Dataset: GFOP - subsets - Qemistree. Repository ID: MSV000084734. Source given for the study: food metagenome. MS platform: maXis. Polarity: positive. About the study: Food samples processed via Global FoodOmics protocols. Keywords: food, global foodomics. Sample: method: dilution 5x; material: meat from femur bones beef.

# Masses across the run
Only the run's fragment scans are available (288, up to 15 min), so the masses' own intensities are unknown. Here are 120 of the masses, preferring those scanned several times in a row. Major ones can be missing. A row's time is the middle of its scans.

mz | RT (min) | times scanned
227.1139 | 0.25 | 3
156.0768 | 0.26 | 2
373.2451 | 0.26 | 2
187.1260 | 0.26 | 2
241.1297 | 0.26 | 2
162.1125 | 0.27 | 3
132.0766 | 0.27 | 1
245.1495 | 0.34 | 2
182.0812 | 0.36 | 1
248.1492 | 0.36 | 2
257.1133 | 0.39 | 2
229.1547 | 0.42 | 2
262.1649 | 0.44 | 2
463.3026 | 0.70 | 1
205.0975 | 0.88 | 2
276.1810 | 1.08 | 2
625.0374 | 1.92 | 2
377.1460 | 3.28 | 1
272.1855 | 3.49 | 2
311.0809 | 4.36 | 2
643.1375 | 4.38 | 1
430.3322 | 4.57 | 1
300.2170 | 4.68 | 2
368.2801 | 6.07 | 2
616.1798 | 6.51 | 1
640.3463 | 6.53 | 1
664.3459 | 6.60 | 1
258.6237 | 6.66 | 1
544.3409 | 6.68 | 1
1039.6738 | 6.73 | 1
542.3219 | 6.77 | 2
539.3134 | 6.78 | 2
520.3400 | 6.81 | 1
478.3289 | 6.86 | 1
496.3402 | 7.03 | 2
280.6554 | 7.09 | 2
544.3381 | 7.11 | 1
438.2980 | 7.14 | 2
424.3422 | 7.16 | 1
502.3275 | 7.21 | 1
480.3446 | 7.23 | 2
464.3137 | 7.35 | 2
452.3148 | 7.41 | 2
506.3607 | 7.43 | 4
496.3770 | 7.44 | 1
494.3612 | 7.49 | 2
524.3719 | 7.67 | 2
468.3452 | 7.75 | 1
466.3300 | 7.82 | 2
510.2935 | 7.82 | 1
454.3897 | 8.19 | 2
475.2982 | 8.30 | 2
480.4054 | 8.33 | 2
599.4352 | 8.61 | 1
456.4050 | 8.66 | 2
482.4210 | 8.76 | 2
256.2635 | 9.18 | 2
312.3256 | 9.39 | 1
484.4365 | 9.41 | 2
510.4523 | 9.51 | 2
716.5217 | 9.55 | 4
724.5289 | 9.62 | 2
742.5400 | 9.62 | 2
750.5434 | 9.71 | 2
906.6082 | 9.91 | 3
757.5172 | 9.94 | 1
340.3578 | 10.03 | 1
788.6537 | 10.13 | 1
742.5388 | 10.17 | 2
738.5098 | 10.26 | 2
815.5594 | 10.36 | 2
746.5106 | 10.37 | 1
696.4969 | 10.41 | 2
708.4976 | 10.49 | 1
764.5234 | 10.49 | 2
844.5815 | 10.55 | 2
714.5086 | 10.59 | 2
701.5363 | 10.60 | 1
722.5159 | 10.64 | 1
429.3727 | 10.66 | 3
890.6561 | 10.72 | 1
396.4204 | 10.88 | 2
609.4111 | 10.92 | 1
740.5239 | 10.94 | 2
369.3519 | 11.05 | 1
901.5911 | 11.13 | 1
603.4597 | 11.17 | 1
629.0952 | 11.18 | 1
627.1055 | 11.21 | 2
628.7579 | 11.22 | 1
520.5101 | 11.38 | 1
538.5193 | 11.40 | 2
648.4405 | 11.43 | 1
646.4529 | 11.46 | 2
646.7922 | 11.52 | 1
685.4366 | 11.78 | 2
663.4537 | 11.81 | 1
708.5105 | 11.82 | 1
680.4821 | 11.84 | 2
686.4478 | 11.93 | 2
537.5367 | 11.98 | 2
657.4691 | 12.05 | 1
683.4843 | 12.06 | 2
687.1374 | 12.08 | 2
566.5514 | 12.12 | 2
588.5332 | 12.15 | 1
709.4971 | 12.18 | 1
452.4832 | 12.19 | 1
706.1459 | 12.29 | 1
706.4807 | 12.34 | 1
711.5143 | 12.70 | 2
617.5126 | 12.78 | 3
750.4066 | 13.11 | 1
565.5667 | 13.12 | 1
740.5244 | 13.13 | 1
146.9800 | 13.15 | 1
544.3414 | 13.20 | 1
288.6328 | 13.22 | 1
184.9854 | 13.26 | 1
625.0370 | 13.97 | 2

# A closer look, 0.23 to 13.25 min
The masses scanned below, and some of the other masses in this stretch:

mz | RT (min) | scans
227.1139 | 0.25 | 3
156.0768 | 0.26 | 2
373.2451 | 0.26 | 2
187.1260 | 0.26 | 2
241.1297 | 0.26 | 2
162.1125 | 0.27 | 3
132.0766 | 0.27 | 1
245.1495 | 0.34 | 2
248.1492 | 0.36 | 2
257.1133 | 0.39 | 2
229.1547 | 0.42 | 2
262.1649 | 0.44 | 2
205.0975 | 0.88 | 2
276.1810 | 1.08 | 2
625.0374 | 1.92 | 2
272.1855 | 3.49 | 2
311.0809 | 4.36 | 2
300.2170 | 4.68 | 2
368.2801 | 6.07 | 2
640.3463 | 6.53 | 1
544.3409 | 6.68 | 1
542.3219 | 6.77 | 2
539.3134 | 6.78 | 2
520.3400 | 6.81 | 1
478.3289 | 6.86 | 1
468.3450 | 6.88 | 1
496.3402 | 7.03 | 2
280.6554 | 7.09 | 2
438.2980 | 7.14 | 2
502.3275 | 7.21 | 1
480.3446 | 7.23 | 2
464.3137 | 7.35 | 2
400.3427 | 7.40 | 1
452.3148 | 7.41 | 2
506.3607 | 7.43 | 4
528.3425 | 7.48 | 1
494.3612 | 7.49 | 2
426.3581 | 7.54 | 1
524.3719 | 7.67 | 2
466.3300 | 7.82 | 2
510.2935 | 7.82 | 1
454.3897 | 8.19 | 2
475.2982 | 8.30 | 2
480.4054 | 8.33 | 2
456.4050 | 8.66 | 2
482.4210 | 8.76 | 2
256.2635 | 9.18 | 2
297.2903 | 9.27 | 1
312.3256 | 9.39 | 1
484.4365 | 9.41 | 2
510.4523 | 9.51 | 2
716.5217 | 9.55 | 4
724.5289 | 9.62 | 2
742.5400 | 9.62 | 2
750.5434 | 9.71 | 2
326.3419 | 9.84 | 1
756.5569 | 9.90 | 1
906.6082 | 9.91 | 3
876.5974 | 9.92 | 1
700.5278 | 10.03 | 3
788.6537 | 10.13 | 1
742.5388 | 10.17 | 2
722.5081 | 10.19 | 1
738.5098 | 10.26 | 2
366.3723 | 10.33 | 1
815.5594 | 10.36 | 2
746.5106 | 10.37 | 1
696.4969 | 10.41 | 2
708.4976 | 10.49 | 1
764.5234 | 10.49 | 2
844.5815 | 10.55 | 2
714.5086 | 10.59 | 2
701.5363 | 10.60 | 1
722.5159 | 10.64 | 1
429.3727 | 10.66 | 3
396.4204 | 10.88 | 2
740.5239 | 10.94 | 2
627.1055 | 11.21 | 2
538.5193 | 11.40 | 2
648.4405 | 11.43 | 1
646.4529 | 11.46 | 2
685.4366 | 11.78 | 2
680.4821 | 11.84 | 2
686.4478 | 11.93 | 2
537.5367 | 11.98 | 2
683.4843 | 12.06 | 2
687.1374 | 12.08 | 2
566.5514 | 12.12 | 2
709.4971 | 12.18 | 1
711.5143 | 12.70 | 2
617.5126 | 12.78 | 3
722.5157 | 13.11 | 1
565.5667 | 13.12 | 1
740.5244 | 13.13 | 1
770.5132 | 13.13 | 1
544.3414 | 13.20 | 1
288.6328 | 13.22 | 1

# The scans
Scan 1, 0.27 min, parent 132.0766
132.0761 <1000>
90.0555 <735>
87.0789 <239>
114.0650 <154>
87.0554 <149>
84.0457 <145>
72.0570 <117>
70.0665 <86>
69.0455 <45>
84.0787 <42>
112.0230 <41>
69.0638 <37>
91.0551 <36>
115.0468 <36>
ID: [M+H]+ of C4H9N3O2, probably Creatine, CN(CC(=O)O)C(=N)N.
Annotated peaks:
  69.0455 = C3H5N2+ (loss of CH5NO2)
  87.0554 = C3H7N2O+ (loss of CH3NO)
  90.0555 = C3H8NO2+ (loss of CH2N2)
  132.0761 = precursor
Structure candidates for C4H9N3O2 [M+H]+, most likely first:
  Creatine, CN(CC(=O)O)C(=N)N 0.82
  something else 0.18

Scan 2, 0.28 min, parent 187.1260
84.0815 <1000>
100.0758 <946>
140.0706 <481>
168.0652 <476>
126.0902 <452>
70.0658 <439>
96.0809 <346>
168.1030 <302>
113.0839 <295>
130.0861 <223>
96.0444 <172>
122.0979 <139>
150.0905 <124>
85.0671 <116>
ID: Small ions: 96.0809 C6H10N+. No formula scored well. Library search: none.

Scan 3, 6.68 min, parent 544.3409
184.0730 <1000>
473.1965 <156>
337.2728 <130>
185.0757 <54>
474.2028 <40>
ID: Tentatively the lipid LPC 20:4 (C28H50NO7P, [M+H]+).
Annotated peaks:
  184.0730 = C5H15NO4P+
  337.2728 = C21H37O3+

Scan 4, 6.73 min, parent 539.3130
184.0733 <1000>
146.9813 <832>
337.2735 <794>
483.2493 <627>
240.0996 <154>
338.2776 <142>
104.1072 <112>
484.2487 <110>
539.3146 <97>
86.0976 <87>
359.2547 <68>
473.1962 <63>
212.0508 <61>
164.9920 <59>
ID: Losses from the precursor: C4H8 to 483.2493. Small ions: 104.1072 C5H14NO+. No formula scored well. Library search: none.

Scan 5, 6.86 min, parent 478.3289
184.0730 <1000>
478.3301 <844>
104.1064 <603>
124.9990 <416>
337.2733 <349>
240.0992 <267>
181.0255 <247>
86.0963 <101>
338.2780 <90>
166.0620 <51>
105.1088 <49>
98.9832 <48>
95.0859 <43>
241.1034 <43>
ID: Composition C24H49NO6P+; not identified further. Likely class: Glycerophospholipids.
Annotated peaks:
  86.0963 = C5H12N+
  95.0859 = C7H11+
  104.1064 = C5H14NO+
  124.9990 = C2H6O4P+
  166.0620 = C5H13NO3P+
  181.0255 = C5H10O5P+
  184.0730 = C5H15NO4P+
  240.0992 = C8H19NO5P+
  337.2733 = C21H37O3+
  478.3301 = precursor

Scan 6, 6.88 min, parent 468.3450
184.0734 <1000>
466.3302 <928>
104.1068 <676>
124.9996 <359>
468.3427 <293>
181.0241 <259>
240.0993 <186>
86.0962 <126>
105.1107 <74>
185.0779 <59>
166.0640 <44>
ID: Tentatively the lipid LPC O-15:0 (C23H50NO6P, [M+H]+).
Annotated peaks:
  86.0962 = C5H12N+
  104.1068 = C5H14NO+
  124.9996 = C2H6O4P+
  184.0734 = C5H15NO4P+
  240.0993 = C8H19NO5P+
  468.3427 = precursor

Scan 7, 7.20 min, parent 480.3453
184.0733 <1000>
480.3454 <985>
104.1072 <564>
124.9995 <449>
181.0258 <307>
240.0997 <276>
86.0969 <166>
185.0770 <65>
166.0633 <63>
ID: Composition C24H51NO6P+; not identified further. Likely class: Glycerophospholipids.
Annotated peaks:
  86.0969 = C5H12N+
  104.1072 = C5H14NO+
  124.9995 = C2H6O4P+
  166.0633 = C5H13NO3P+
  181.0258 = C5H10O5P+
  184.0733 = C5H15NO4P+
  240.0997 = C8H19NO5P+
  480.3454 = precursor

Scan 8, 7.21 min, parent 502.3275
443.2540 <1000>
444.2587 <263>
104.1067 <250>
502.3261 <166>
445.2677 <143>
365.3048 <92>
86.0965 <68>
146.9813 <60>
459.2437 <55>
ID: C24H50NNaO6P+; most likely C24H50NO6P as [M+Na]+. No structure assigned. Likely class: Glycerophospholipids.
Annotated peaks:
  86.0965 = C5H12N+
  104.1067 = C5H14NO+
  146.9813 = C2H5NaO4P+
  365.3048 = C23H41O3+
  443.2540 = C21H41NaO6P+ (loss of C3H9N)
  445.2677 = C21H43NaO6P+ (loss of C3H7N)

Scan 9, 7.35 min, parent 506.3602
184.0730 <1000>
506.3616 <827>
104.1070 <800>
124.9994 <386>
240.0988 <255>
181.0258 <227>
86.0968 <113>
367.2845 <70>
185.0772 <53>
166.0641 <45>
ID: Tentatively the lipid LPC O-18:2 (C26H52NO6P, [M+H]+).
Annotated peaks:
  86.0968 = C5H12N+
  104.1070 = C5H14NO+
  124.9994 = C2H6O4P+
  181.0258 = C5H10O5P+
  184.0730 = C5H15NO4P+
  240.0988 = C8H19NO5P+
  506.3616 = precursor

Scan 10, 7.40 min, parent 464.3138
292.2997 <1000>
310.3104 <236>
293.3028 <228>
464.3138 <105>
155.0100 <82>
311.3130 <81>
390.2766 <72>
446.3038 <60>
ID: C23H47NO6P+; most likely C23H46NO6P as [M+H]+. No structure assigned. Likely class: Glycerophospholipids.
Annotated peaks:
  155.0100 = C3H8O5P+
  292.2997 = C20H38N+
  310.3104 = C20H40NO+
  390.2766 = C20H41NO4P+ (loss of C3H6O2)
  446.3038 = C23H45NO5P+ (loss of H2O)
  464.3138 = precursor
Structure candidates for C23H46NO6P [M+H]+, most likely first:
  CCCCCC=CCC=CCCCCCCCCNCCOP(=O)(O)OCC(O)CO (in silico) 0.14
  something else 0.86

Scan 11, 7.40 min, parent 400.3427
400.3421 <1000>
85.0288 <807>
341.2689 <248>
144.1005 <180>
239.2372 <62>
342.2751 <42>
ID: [M+H]+ of CAR 16:0, C23H45NO4 (rule-based lipid annotation).
Annotated peaks:
  85.0288 = C4H5O2+
  239.2372 = C16H31O+
  341.2689 = C20H37O4+ (loss of C3H9N)
  400.3421 = precursor

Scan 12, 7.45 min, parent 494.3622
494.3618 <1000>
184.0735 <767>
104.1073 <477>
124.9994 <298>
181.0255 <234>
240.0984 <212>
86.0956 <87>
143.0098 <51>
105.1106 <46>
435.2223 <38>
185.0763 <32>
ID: C25H53NO6P+; most likely C25H52NO6P as [M+H]+. No structure assigned. Likely class: Glycerophospholipids.
Annotated peaks:
  86.0956 = C5H12N+
  104.1073 = C5H14NO+
  124.9994 = C2H6O4P+
  143.0098 = C2H8O5P+
  181.0255 = C5H10O5P+
  184.0735 = C5H15NO4P+
  494.3618 = precursor

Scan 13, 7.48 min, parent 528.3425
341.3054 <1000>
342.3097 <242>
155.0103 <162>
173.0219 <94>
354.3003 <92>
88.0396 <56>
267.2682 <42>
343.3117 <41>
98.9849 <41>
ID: Elutes with scan 9, and the two masses fit one molecule, C26H52NO6P, as [M+H]+ there and [M+Na]+ here. That would make the ion C26H52NNaO6P+.
Annotated peaks:
  88.0396 = C3H6NO2+
  267.2682 = C18H35O+
  341.3054 = C21H41O3+
  354.3003 = C21H40NO3+

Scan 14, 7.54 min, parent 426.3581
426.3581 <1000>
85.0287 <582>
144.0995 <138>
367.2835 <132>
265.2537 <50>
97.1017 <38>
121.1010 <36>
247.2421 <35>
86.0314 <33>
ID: C25H47NO4, [M+H]+: CAR 18:1 or an isomer (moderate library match). Class: acylcarnitine.
Annotated peaks:
  85.0287 = C4H5O2+
  247.2421 = C18H31+
  265.2537 = C18H33O+
  367.2835 = C22H39O4+ (loss of C3H9N)
  426.3581 = precursor

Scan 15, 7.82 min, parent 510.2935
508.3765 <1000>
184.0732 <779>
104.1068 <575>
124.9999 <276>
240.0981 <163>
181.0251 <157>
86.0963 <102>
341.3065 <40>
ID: Small ions: 104.1068 C5H14NO+, 86.0963 C5H12N+. Commonly read as 104.1068 (choline), though other structures fit. No formula scored well. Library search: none.

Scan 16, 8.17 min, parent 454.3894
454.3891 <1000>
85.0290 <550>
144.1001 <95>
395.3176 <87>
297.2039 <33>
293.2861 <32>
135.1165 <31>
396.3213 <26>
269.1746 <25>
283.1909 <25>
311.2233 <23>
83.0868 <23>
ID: Tentatively the lipid CAR 20:1 (C27H52NO4, [M]+).
Annotated peaks:
  85.0290 = C4H5O2+
  135.1165 = C10H15+
  269.1746 = C15H25O4+
  283.1909 = C16H27O4+
  454.3891 = precursor

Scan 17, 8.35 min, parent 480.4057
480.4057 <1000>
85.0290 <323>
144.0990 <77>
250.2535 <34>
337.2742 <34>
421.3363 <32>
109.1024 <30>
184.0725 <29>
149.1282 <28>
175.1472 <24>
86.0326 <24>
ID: Composition C29H54NO4+; not identified further.
Annotated peaks:
  85.0290 = C4H5O2+
  250.2535 = C17H32N+
  337.2742 = C21H37O3+
  480.4057 = precursor

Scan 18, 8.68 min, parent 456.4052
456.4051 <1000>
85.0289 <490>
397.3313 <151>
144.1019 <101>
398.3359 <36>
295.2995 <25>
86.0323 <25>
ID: CAR 20:0, C27H53NO4, [M+H]+; acylcarnitine by its class-specific fragments.
Annotated peaks:
  85.0289 = C4H5O2+
  144.1019 = C7H14NO2+
  295.2995 = C20H39O+
  397.3313 = C24H45O4+ (loss of C3H9N)
  456.4051 = precursor

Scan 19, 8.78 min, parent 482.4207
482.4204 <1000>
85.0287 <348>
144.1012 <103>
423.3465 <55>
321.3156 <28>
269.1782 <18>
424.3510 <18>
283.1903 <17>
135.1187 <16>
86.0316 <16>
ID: Level 3: CAR 22:1 | C29H55NO4 | [M+H]+.
Annotated peaks:
  85.0287 = C4H5O2+
  144.1012 = C7H14NO2+
  283.1903 = C16H27O4+
  321.3156 = C22H41O+
  423.3465 = C26H47O4+ (loss of C3H9N)
  482.4204 = precursor

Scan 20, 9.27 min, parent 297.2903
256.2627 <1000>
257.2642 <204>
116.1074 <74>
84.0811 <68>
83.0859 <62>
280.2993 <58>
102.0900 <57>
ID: Tentative composition C18H37N2O+. Another ion of the same compound would help confirm this.
Annotated peaks:
  83.0859 = C6H11+
  84.0811 = C5H10N+
  116.1074 = C6H14NO+
  256.2627 = C16H34NO+ (loss of C2H3N)

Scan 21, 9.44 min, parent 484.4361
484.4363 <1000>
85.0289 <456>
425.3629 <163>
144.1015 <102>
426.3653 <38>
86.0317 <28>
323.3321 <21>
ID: Level 3: CAR 22:0 | C29H57NO4 | [M+H]+.
Annotated peaks:
  85.0289 = C4H5O2+
  144.1015 = C7H14NO2+
  323.3321 = C22H43O+
  425.3629 = C26H49O4+ (loss of C3H9N)
  484.4363 = precursor

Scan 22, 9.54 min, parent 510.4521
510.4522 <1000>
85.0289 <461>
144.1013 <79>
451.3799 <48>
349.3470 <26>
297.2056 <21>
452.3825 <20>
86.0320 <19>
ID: CAR 24:1, C31H59NO4, [M+H]+; acylcarnitine by its class-specific fragments. Double-bond position and branching are not determined.
Annotated peaks:
  85.0289 = C4H5O2+
  144.1013 = C7H14NO2+
  297.2056 = C17H29O4+
  349.3470 = C24H45O+
  451.3799 = C28H51O4+ (loss of C3H9N)
  510.4522 = precursor

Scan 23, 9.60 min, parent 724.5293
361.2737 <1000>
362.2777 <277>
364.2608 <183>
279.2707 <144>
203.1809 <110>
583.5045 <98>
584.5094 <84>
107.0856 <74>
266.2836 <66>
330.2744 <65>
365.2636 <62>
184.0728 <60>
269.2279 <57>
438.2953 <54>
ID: Composition C41H75NO7P+; not identified further. Likely class: Glycerophospholipids.
Annotated peaks:
  107.0856 = C8H11+
  184.0728 = C5H15NO4P+
  266.2836 = C18H36N+
  361.2737 = C23H37O3+
  364.2608 = C18H39NO4P+

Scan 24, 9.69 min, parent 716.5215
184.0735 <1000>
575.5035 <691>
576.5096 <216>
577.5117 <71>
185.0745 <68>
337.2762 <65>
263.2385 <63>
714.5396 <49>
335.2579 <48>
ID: Composition C39H75NO8P+; not identified further. Likely class: Glycerophospholipids.
Annotated peaks:
  184.0735 = C5H15NO4P+
  335.2579 = C21H35O3+
  575.5035 = C37H67O4+

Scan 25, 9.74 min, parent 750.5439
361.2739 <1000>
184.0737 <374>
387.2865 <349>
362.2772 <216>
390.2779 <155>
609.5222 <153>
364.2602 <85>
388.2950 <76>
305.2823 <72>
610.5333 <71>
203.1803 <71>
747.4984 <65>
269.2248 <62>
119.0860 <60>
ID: Composition C43H77NO7P+; not identified further. Likely class: Glycerophospholipids.
Annotated peaks:
  119.0860 = C9H11+
  184.0737 = C5H15NO4P+
  203.1803 = C15H23+
  361.2739 = C23H37O3+
  364.2602 = C18H39NO4P+
  390.2779 = C20H41NO4P+
  610.5333 = C37H73NO3P+

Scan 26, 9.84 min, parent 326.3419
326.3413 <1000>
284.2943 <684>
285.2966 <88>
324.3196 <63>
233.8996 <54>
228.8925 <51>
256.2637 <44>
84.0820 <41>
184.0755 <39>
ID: C21H44NO+; most likely C21H43NO as [M+H]+. No structure assigned. Likely class: Fatty Acyls.
Annotated peaks:
  256.2637 = C16H34NO+ (loss of C5H10)
  284.2943 = C18H38NO+ (loss of C3H6)
  326.3413 = precursor
Structure candidates for C21H43NO [M+H]+, most likely first:
  N-propan-2-yloctadecanamide, CCCCCCCCCCCCCCCCCC(=O)NC(C)C 0.33
  16-methyl-N-propan-2-ylheptadecanamide, CC(C)CCCCCCCCCCCCCCC(=O)NC(C)C 0.03
  something else 0.64

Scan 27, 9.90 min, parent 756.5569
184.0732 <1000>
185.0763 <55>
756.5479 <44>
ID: Fragments are those of a phosphatidylcholine. Mass fits PC 34:3, C42H78NO8P, as [M+H]+.
Annotated peaks:
  184.0732 = C5H15NO4P+
  756.5479 = precursor

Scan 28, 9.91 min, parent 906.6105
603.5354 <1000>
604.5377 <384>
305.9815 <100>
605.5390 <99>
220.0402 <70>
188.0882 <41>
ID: Composition C47H89NO13P+; not identified further. Likely class: Glycerophospholipids.
Annotated peaks:
  603.5354 = C39H71O4+

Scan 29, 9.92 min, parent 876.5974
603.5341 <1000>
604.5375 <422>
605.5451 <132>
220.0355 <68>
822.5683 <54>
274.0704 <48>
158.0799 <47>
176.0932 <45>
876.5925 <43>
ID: Tentative composition C46H87NO12P+.
Annotated peaks:
  274.0704 = C14H12NO5+
  603.5341 = C39H71O4+
  876.5925 = precursor

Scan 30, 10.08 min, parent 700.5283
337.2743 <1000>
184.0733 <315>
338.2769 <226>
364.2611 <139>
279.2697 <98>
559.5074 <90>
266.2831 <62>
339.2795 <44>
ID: Composition C39H75NO7P+; not identified further. Likely class: Glycerophospholipids.
Annotated peaks:
  184.0733 = C5H15NO4P+
  337.2743 = C21H37O3+
  364.2611 = C18H39NO4P+
  559.5074 = C37H67O3+

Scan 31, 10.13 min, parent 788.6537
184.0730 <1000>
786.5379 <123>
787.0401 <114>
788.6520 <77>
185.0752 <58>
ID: Lipid: PC O-37:1 (C45H90NO7P, [M+H]+).
Annotated peaks:
  184.0730 = C5H15NO4P+
  788.6520 = precursor

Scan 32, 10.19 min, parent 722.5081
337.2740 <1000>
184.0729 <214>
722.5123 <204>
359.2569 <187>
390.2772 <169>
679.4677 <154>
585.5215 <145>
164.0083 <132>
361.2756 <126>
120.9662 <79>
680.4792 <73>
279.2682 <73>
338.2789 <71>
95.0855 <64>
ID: C39H74NNaO7P+; most likely C39H74NO7P as [M+Na]+. No structure assigned. Likely class: Glycerophospholipids.
Annotated peaks:
  95.0855 = C7H11+
  164.0083 = C2H8NNaO4P+
  279.2682 = C19H35O+
  337.2740 = C21H37O3+
  359.2569 = C21H36NaO3+
  361.2756 = C26H35N+•
  585.5215 = C37H70NaO3+
  679.4677 = C37H69NaO7P+ (loss of C2H5N)
  722.5123 = precursor

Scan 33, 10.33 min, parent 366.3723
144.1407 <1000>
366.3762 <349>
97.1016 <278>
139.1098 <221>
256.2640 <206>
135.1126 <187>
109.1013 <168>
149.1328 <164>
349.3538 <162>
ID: Composition C24H48NO+; not identified further. This scan alone may not settle the call. Much of the strong signal is not assigned to this ion.

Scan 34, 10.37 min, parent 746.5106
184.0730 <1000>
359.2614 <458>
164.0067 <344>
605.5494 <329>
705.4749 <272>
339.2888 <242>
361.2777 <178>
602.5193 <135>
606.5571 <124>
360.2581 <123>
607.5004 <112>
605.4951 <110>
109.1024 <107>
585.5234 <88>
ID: Level 4: C43H73NO7P+.
Annotated peaks:
  184.0730 = C5H15NO4P+
  339.2888 = C21H39O3+
  359.2614 = C26H33N+•
  361.2777 = C26H35N+•
  585.5234 = C39H69O3+
  605.4951 = C41H65O3+
  705.4749 = C40H68NO7P+•

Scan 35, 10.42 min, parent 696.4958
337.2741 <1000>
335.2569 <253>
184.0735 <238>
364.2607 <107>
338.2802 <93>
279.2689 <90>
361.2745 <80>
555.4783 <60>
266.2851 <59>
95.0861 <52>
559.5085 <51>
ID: Composition C39H71NO7P+; not identified further. Likely class: Glycerophospholipids.
Annotated peaks:
  95.0861 = C7H11+
  184.0735 = C5H15NO4P+
  266.2851 = C18H36N+
  279.2689 = C19H35O+
  337.2741 = C21H37O3+
  361.2745 = C23H37O3+
  364.2607 = C18H39NO4P+
  555.4783 = C37H63O3+
  559.5085 = C37H67O3+

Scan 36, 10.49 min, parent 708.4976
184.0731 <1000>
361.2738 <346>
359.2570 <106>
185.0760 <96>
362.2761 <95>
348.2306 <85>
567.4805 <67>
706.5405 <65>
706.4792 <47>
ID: Tentative composition C40H71NO7P+. Likely class: Glycerophospholipids.
Annotated peaks:
  184.0731 = C5H15NO4P+
  348.2306 = C17H35NO4P+
  359.2570 = C23H35O3+
  361.2738 = C23H37O3+

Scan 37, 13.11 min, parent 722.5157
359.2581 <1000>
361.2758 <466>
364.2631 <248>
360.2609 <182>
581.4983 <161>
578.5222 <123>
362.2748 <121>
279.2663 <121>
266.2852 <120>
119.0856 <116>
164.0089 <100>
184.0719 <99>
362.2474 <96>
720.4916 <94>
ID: Losses from the precursor: C2H8NO4P to 581.4983. Small ions: 119.0856 C9H11+. No formula scored well. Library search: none.

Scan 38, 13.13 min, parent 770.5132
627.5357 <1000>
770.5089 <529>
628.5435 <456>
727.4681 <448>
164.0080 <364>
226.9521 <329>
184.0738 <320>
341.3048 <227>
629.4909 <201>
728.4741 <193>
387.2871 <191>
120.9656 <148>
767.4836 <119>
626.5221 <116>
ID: Tentative composition C45H73NO7P+.

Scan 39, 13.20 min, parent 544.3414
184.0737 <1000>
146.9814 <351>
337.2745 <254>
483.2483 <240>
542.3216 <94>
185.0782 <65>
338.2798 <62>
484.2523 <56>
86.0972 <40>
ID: Likely the lipid LPC 20:4 (C28H50NO7P, [M+H]+).
Annotated peaks:
  86.0972 = C5H12N+
  184.0737 = C5H15NO4P+
  337.2745 = C21H37O3+

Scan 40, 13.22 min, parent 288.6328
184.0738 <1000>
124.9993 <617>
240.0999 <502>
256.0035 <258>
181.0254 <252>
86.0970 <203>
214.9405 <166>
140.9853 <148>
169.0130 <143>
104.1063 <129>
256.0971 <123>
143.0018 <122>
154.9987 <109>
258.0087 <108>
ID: Small ions: 86.0970 C5H12N+. No formula scored well. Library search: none.

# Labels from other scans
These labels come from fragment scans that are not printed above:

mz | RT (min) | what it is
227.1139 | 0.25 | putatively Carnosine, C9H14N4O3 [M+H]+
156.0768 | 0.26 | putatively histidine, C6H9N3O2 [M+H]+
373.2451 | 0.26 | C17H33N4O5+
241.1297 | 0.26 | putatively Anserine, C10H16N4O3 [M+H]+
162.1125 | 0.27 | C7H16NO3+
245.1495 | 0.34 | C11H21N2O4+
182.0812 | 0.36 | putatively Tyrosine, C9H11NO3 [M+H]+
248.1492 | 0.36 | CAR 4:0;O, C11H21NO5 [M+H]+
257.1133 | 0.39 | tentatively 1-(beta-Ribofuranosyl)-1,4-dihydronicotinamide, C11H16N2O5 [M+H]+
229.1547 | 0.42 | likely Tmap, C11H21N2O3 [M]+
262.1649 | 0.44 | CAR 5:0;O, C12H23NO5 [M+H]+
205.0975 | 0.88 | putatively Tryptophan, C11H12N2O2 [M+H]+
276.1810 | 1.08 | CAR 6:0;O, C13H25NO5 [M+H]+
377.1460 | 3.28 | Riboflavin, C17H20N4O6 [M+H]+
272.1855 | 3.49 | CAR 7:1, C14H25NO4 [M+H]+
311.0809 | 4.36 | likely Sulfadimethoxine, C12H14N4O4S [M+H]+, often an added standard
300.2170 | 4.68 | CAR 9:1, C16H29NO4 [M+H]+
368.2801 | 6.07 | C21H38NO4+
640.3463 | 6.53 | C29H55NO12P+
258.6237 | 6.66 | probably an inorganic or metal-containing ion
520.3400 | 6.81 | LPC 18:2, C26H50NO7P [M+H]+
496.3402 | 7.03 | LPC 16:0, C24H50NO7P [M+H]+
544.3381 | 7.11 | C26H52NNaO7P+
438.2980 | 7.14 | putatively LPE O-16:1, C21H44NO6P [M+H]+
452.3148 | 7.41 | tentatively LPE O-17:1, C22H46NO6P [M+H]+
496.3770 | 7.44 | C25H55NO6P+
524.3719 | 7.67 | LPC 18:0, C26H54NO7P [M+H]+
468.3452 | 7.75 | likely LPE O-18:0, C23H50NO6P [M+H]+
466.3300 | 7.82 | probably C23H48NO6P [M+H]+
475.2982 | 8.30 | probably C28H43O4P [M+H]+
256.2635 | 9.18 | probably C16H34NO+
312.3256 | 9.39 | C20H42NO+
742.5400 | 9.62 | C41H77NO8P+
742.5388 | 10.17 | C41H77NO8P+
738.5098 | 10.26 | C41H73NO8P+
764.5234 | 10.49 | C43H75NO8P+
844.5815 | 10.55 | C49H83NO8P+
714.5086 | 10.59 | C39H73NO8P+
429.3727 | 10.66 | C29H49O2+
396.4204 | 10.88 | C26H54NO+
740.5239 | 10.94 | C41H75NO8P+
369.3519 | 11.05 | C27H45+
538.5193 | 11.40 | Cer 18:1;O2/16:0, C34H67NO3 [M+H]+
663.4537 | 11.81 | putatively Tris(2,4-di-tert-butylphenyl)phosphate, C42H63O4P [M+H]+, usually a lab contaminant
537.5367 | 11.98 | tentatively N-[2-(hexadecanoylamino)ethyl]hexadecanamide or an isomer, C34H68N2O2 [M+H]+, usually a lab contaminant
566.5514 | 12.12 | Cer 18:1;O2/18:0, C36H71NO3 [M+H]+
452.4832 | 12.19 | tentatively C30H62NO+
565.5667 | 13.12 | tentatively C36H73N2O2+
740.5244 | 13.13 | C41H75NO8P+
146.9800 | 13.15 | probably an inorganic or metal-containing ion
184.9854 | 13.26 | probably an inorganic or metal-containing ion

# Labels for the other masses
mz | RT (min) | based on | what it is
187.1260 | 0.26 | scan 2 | unassigned
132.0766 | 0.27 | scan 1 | likely Creatine, C4H9N3O2 [M+H]+
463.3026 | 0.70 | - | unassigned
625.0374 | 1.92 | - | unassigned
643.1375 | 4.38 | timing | probably [2M+Na]+ of the molecule that gives 311.0809 (likely Sulfadimethoxine), often an added standard
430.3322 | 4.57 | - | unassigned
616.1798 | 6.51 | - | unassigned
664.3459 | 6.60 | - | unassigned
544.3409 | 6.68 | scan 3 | tentatively LPC 20:4, C28H50NO7P [M+H]+
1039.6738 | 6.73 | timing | probably [2M+H]+ of the molecule that gives 520.3400 (LPC 18:2)
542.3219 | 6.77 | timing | probably [M+Na]+ of the molecule that gives 520.3400 (LPC 18:2)
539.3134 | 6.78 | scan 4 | unassigned
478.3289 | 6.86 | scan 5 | C24H49NO6P+
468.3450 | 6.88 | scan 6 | tentatively LPC O-15:0, C23H50NO6P [M+H]+
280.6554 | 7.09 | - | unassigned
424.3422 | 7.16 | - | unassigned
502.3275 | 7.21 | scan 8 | probably C24H50NO6P [M+Na]+
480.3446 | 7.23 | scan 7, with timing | probably [M+H]+ of the molecule that gives 502.3275 (C24H50NO6P)
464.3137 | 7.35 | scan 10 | probably C23H46NO6P [M+H]+
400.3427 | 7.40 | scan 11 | CAR 16:0, C23H45NO4 [M+H]+
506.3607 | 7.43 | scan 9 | tentatively LPC O-18:2, C26H52NO6P [M+H]+
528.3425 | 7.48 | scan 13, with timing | probably [M+Na]+ of the molecule that gives 506.3607 (tentatively LPC O-18:2)
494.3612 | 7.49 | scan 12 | probably C25H52NO6P [M+H]+
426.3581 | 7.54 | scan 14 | tentatively CAR 18:1 or an isomer, C25H47NO4 [M+H]+
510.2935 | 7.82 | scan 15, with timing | probably [M+2Na-H]+ of the molecule that gives 466.3300 (C23H48NO6P)
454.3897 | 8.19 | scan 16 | tentatively CAR 20:1, C27H52NO4 [M]+
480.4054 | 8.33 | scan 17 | C29H54NO4+
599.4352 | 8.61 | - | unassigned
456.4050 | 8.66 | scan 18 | CAR 20:0, C27H53NO4 [M+H]+
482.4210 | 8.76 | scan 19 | CAR 22:1, C29H55NO4 [M+H]+
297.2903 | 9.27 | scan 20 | tentatively C18H37N2O+
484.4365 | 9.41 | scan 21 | CAR 22:0, C29H57NO4 [M+H]+
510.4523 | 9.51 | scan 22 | CAR 24:1, C31H59NO4 [M+H]+
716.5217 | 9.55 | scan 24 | C39H75NO8P+
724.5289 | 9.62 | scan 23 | C41H75NO7P+
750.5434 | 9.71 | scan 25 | C43H77NO7P+
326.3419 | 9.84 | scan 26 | probably C21H43NO [M+H]+
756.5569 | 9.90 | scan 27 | PC 34:3, C42H78NO8P [M+H]+
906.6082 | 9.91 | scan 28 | C47H89NO13P+
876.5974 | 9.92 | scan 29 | tentatively C46H87NO12P+
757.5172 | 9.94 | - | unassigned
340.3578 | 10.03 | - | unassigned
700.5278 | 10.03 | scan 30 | C39H75NO7P+
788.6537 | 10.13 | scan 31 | PC O-37:1, C45H90NO7P [M+H]+
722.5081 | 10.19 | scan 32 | probably C39H74NO7P [M+Na]+
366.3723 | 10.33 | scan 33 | probably C24H48NO+ (the spectrum may be mixed)
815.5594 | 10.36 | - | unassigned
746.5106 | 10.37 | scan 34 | C43H73NO7P+
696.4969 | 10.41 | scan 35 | C39H71NO7P+
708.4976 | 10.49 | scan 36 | tentatively C40H71NO7P+
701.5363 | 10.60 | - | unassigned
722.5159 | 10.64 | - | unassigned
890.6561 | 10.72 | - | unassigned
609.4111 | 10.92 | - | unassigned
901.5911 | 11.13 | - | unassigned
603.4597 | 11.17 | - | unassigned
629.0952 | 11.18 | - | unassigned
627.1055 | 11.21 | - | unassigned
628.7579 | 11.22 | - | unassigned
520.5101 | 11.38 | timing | probably [M+H-H2O]+ of the molecule that gives 538.5193 (Cer 18:1;O2/16:0)
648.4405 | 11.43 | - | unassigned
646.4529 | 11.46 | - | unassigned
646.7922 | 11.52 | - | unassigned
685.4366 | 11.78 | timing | probably [M+Na]+ of the molecule that gives 663.4537 (putatively Tris(2,4-di-tert-butylphenyl)phosphate), usually a lab contaminant
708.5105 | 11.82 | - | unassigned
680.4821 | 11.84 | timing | probably [M+NH4]+ of the molecule that gives 663.4537 (putatively Tris(2,4-di-tert-butylphenyl)phosphate), usually a lab contaminant
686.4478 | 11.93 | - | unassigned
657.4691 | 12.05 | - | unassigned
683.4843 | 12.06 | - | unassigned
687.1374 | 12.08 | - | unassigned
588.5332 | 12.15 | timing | probably [M+Na]+ of the molecule that gives 566.5514 (Cer 18:1;O2/18:0)
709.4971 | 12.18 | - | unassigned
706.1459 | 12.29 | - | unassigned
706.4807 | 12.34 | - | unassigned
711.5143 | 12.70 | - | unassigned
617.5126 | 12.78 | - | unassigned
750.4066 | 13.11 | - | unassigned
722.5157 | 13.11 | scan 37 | unassigned
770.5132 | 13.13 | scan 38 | tentatively C45H73NO7P+
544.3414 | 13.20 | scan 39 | likely LPC 20:4, C28H50NO7P [M+H]+
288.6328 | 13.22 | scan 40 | unassigned
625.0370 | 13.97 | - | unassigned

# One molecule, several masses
- At 4.36 min, 2 masses probably come from one molecule, likely Sulfadimethoxine (C12H14N4O4S), often an added standard: 311.0809 [M+H]+ and 643.1375 [2M+Na]+.
- At 6.81 min, 3 masses probably come from one molecule, LPC 18:2 (C26H50NO7P): 520.3400 [M+H]+, 542.3219 [M+Na]+ and 1039.6738 [2M+H]+.
- At 7.21 min, 2 masses probably come from one molecule, C24H50NO6P: 502.3275 [M+Na]+ and 480.3446 [M+H]+.
- At 7.43 min, 2 masses probably come from one molecule, tentatively LPC O-18:2 (C26H52NO6P): 506.3607 [M+H]+ and 528.3425 [M+Na]+.
- At 7.82 min, 2 masses probably come from one molecule, C23H48NO6P: 466.3300 [M+H]+ and 510.2935 [M+2Na-H]+.
- At 11.40 min, 2 masses probably come from one molecule, Cer 18:1;O2/16:0 (C34H67NO3): 538.5193 [M+H]+ and 520.5101 [M+H-H2O]+.
- At 11.81 min, 3 masses probably come from one molecule, putatively Tris(2,4-di-tert-butylphenyl)phosphate (C42H63O4P), usually a lab contaminant: 663.4537 [M+H]+, 685.4366 [M+Na]+ and 680.4821 [M+NH4]+.
- At 12.12 min, 2 masses probably come from one molecule, Cer 18:1;O2/18:0 (C36H71NO3): 566.5514 [M+H]+ and 588.5332 [M+Na]+.